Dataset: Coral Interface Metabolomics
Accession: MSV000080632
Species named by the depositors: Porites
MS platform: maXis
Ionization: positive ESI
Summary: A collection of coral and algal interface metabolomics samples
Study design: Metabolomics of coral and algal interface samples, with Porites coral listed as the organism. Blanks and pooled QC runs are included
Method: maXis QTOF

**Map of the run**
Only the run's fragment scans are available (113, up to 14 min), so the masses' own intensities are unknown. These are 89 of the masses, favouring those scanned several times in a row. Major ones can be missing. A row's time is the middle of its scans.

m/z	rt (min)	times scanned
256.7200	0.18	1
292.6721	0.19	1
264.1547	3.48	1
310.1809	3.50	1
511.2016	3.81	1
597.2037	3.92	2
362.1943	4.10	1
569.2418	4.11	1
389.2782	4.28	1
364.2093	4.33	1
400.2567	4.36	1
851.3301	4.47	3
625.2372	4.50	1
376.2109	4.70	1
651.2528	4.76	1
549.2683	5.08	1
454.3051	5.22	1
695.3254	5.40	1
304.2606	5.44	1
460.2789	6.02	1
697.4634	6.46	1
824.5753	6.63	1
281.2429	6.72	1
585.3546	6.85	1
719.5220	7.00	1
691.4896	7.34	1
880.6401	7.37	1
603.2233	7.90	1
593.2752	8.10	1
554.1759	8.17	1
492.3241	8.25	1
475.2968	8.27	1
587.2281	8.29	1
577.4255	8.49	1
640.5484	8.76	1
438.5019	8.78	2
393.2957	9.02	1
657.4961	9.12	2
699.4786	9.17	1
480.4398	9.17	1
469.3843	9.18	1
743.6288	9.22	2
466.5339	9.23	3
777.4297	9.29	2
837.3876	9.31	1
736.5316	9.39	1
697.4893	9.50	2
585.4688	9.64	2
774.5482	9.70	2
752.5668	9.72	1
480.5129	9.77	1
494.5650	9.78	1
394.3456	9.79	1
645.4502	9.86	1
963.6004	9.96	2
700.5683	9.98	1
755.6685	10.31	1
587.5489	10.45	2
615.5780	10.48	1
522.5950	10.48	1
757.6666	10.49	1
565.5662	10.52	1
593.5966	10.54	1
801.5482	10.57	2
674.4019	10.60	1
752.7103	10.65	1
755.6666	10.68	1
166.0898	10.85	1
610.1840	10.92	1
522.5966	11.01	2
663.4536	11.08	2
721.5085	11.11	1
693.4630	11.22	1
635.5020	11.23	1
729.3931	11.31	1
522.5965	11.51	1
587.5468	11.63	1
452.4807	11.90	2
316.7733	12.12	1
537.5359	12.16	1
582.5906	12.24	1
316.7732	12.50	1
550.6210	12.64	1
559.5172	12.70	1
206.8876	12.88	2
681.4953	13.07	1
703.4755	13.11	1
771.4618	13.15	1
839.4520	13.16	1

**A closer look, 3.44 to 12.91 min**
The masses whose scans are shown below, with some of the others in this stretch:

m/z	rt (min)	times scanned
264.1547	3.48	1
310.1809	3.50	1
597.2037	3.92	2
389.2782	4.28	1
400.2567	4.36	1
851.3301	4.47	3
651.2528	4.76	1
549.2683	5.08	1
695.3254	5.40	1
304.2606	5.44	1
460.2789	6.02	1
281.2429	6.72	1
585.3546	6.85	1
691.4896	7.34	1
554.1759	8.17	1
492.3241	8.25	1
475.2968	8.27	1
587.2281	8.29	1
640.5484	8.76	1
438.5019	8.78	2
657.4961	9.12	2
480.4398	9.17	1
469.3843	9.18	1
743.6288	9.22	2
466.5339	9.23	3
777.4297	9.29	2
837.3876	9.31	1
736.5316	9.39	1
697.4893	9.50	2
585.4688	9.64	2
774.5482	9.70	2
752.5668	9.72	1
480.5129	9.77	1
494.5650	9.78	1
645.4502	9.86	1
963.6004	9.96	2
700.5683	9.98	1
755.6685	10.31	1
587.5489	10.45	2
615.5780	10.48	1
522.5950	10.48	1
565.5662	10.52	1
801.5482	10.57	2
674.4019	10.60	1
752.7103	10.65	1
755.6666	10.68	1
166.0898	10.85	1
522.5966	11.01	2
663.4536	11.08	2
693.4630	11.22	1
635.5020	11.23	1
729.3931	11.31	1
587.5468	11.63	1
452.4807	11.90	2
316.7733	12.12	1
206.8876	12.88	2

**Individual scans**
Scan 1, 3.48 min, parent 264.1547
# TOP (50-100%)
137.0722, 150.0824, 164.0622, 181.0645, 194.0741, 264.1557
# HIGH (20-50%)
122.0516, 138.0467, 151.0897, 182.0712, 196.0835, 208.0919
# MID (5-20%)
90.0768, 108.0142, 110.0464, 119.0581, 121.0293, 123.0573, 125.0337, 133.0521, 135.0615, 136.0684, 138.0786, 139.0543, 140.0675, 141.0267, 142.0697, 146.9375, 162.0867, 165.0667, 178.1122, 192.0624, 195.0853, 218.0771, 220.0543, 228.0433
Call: Neutral losses: C4H8 to 208.0919.

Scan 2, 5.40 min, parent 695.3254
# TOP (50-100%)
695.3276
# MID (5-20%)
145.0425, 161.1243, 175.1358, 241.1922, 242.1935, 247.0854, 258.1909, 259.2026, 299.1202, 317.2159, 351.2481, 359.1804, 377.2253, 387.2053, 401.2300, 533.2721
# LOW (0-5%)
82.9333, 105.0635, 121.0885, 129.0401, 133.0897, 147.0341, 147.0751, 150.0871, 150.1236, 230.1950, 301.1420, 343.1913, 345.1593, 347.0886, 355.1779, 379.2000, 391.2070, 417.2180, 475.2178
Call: Tentative composition C33H52NaO14+. This scan alone may not settle the call.

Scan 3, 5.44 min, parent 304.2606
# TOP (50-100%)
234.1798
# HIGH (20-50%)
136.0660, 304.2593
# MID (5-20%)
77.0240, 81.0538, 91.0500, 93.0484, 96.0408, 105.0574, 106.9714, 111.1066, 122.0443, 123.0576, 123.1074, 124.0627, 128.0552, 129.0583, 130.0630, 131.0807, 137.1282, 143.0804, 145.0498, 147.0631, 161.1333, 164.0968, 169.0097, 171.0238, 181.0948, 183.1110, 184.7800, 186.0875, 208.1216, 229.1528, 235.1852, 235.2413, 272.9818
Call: By mass alone: 131.0807 C5H11N2O2+, 77.0240 C2H5O3+.

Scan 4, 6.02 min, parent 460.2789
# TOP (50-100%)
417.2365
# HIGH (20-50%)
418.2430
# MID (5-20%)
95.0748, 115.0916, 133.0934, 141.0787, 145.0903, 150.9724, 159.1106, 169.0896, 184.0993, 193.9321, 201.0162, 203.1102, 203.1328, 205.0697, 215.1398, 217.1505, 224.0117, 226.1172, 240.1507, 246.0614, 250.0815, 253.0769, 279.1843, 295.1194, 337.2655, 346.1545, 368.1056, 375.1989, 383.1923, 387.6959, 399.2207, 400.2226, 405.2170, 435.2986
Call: Tentatively the lipid LPE O-16:1 (C21H44NO6P, [M+Na]+).

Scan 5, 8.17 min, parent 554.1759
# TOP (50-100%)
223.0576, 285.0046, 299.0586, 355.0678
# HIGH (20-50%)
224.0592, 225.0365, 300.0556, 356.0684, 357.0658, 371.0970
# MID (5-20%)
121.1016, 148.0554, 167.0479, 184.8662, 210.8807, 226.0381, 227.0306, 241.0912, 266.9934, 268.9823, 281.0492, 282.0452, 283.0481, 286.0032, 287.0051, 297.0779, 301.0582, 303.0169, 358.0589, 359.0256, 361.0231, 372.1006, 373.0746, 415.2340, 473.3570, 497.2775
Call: By mass alone: 121.1016 C9H13+. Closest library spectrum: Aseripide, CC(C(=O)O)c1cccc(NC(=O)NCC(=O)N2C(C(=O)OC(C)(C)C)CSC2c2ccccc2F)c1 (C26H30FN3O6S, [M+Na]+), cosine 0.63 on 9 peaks; too weak to name it.

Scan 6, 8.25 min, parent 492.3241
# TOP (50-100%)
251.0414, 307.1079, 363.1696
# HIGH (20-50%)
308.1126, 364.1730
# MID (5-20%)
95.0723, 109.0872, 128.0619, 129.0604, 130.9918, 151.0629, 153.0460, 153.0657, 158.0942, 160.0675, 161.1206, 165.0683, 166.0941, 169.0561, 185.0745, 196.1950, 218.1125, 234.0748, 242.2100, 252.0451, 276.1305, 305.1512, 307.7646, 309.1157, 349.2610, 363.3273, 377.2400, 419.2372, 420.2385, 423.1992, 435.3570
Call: Tentative composition C30H42N3O3+. This scan alone may not settle the call.
Peak formulas, by exact mass: 420.2385 = C26H32N2O3+•; 363.1696 = C22H23N2O3+ loss of C8H19N; 307.1079 = C18H15N2O3+ loss of C12H27N; 153.0657 = C7H9N2O2+

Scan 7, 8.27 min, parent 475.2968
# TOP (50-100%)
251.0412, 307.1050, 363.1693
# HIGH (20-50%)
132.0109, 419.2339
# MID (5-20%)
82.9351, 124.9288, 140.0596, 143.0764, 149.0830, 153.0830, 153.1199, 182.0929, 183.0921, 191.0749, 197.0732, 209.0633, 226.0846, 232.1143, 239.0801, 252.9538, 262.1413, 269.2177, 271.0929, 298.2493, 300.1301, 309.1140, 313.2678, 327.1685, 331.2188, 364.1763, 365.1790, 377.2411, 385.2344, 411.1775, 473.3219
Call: Tentative composition C28H44O4P+. This scan alone may not settle the call. Much of the strong signal is not assigned to this ion.

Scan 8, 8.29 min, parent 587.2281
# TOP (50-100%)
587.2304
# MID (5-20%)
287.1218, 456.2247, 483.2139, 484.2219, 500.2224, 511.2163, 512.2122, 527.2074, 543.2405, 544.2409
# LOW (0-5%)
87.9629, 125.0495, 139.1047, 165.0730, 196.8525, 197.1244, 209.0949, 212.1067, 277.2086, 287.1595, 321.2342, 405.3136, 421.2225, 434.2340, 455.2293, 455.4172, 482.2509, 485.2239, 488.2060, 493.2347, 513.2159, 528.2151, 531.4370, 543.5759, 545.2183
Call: Neutral losses: C2H2O to 545.2183, CO2 to 543.2405, C2H4O2 to 527.2074.

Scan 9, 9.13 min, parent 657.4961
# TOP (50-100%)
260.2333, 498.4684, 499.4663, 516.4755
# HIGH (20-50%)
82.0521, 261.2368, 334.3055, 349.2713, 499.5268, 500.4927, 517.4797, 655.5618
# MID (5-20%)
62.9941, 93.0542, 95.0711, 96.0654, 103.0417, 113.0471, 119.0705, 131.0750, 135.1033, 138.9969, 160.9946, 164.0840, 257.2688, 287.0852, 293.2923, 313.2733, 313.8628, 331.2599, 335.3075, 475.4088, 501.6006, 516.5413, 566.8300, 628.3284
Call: Tentatively the lipid PE-Cer 34:3;O2 (C36H69N2O6P, [M+H]+).
Peak formulas, by exact mass: 516.4755 = C34H62NO2+ loss of C2H8NO4P; 498.4684 = C34H60NO+; 313.2733 = C19H37O3+; 135.1033 = C9H13N+•; 119.0705 = C5H11O3+; 93.0542 = C3H9O3+

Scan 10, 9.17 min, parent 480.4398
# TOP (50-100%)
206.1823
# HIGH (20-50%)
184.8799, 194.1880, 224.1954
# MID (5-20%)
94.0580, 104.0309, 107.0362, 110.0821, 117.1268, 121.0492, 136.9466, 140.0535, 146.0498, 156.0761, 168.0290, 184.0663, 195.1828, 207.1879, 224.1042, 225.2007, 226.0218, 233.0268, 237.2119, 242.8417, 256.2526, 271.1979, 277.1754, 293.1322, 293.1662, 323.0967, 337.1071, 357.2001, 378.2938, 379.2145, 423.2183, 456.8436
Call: Tentative composition C30H58NO3+. Much of the strong signal is not assigned to this ion.

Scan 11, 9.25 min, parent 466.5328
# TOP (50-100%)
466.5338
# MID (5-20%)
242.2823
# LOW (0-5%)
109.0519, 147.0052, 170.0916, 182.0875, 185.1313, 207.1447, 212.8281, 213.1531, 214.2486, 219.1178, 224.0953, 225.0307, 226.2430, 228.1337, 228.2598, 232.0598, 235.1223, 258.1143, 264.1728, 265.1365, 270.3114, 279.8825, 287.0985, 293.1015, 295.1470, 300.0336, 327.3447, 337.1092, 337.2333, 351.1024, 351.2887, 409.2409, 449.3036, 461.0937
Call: Tentative composition C32H68N+. This scan alone may not settle the call.

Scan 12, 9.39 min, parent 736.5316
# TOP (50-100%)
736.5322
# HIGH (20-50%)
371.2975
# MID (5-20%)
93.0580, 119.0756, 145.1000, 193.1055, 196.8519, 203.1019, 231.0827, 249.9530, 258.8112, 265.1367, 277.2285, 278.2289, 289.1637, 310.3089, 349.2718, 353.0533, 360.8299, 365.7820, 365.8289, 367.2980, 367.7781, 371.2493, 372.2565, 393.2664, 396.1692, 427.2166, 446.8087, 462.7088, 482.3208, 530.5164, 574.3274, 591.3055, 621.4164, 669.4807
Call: Composition C40H75NNaO9+; not identified further. This ion alone may not settle the call.

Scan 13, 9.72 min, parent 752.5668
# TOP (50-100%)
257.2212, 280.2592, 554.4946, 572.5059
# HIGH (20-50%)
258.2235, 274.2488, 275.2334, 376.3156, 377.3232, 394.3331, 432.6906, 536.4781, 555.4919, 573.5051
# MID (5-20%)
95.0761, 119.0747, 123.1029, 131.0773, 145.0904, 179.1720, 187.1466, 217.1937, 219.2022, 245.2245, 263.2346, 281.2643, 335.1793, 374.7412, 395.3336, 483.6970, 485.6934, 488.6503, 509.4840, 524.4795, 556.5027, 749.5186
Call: Neutral losses: C6H12O6 to 572.5059.

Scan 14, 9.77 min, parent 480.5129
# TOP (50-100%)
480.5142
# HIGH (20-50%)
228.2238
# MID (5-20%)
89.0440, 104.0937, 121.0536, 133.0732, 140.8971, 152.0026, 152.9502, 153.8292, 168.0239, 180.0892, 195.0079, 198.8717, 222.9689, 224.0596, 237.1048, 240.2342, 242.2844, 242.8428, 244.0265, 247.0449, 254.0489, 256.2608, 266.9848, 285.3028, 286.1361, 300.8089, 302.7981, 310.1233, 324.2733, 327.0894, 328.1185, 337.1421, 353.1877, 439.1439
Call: Tentative composition C32H66NO+. This scan alone may not settle the call. Much of the strong signal is not assigned to this ion.

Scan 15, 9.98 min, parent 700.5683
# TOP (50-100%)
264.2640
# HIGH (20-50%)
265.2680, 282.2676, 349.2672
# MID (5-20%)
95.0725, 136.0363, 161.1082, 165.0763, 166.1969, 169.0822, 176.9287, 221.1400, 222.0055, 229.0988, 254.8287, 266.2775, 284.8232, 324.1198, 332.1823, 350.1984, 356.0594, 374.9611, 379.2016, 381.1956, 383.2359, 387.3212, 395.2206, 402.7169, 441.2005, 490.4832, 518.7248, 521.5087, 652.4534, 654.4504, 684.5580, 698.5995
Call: Tentative composition C40H78NO8+. This scan alone may not settle the call. Much of the strong signal is not assigned to this ion.

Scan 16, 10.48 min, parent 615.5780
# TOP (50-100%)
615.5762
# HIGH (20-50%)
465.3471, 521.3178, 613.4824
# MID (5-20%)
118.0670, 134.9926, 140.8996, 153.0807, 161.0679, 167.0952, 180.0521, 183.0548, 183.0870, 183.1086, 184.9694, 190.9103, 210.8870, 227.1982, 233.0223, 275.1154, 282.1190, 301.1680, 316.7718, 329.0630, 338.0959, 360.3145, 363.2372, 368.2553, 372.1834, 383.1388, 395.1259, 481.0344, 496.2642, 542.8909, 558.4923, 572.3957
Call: Tentative composition C38H76N2NaO2+. This ion alone may not settle the call. Much of the strong signal is not assigned to this ion.

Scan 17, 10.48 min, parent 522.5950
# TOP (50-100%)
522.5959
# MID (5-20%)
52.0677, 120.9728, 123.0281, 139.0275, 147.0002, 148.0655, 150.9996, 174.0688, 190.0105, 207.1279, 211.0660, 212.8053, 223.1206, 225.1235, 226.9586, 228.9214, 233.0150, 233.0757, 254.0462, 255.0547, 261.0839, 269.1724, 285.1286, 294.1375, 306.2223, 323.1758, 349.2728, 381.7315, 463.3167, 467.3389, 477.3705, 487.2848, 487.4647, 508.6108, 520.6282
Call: Tentative composition C36H76N+. This scan alone may not settle the call. Much of the strong signal is not assigned to this ion.

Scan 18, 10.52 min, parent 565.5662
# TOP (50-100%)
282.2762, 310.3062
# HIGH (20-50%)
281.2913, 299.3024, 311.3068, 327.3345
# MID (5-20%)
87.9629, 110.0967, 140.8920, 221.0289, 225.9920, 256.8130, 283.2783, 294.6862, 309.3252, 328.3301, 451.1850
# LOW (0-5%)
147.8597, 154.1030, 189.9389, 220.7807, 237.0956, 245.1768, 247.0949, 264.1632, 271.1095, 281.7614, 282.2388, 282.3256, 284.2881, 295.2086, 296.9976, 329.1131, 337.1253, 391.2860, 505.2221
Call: Composition C36H73N2O2+; not identified further. This scan alone may not settle the call. Much of the strong signal is not assigned to this ion.

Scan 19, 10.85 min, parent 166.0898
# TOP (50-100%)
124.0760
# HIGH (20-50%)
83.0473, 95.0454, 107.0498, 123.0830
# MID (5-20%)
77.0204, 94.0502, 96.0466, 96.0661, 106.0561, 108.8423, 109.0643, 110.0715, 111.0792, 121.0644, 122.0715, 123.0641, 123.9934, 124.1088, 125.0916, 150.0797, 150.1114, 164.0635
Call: No confident match or formula.

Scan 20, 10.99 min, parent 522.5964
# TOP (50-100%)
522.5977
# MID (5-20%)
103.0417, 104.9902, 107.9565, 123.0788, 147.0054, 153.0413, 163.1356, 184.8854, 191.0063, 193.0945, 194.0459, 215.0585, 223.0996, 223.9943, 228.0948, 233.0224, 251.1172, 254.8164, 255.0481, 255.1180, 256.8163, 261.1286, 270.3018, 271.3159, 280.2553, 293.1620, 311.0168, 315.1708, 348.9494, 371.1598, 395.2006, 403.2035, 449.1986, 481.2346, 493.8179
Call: Tentative composition C36H76N+.

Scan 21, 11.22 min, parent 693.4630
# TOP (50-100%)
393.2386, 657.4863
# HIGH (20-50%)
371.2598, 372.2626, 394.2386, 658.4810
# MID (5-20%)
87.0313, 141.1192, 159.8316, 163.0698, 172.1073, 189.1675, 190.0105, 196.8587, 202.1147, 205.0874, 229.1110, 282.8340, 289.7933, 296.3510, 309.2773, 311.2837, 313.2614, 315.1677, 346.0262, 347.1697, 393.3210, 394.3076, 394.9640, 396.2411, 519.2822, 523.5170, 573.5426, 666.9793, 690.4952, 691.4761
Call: Neutral losses: HCl to 657.4863. By mass alone: 172.1073 C7H14N3O2+.

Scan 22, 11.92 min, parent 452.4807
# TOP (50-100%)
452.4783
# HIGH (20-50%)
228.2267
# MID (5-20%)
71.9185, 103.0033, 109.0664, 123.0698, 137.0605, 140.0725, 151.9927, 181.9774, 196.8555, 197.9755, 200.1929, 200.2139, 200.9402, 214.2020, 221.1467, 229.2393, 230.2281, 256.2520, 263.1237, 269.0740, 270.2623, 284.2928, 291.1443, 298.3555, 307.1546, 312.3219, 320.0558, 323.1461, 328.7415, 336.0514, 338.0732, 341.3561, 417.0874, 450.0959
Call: By mass alone: 137.0605 C8H9O2+, 103.0033 C3H3O4+.

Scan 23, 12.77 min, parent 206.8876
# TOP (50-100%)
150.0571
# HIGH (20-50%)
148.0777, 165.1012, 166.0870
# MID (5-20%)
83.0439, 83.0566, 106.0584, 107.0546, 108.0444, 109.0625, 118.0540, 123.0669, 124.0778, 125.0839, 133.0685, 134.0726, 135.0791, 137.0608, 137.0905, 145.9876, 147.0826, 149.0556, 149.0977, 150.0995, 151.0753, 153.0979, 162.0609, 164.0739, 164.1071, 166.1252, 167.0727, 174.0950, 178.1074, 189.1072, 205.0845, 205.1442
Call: No confident match or formula.

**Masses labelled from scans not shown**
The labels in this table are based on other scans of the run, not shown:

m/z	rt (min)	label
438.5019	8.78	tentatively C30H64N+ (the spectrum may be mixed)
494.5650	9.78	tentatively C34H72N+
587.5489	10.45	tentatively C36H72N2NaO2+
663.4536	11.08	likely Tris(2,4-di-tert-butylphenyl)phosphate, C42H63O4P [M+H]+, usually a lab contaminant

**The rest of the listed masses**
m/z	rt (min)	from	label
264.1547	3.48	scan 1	unknown
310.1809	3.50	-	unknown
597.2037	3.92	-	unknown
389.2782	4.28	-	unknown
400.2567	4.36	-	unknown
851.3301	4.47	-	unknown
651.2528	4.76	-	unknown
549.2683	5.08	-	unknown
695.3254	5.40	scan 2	tentatively C33H52NaO14+
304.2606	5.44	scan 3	unknown
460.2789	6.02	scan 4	tentatively LPE O-16:1, C21H44NO6P [M+Na]+
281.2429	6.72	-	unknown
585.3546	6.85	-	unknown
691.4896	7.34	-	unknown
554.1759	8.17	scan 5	unknown
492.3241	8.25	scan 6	tentatively C30H42N3O3+
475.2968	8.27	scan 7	tentatively C28H44O4P+ (the spectrum may be mixed)
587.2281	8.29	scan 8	unknown
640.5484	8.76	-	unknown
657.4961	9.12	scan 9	tentatively PE-Cer 34:3;O2, C36H69N2O6P [M+H]+
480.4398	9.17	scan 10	tentatively C30H58NO3+ (the spectrum may be mixed)
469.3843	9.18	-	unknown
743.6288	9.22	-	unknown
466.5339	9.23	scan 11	tentatively C32H68N+
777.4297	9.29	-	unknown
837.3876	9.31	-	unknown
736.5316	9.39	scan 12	probably C40H75NNaO9+
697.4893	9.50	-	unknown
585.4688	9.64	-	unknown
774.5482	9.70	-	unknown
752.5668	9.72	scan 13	unknown
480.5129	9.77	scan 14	tentatively C32H66NO+ (the spectrum may be mixed)
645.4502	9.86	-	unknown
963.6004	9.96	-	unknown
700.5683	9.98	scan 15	tentatively C40H78NO8+ (the spectrum may be mixed)
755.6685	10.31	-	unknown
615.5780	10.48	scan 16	tentatively C38H76N2NaO2+ (the spectrum may be mixed)
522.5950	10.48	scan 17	tentatively C36H76N+ (the spectrum may be mixed)
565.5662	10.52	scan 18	probably C36H73N2O2+ (the spectrum may be mixed)
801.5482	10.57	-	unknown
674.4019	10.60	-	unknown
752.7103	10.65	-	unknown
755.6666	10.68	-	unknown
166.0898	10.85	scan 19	unknown
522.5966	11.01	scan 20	tentatively C36H76N+
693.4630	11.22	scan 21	unknown
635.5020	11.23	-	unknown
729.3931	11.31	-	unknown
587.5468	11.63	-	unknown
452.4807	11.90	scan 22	unknown
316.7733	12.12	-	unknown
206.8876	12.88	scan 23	unknown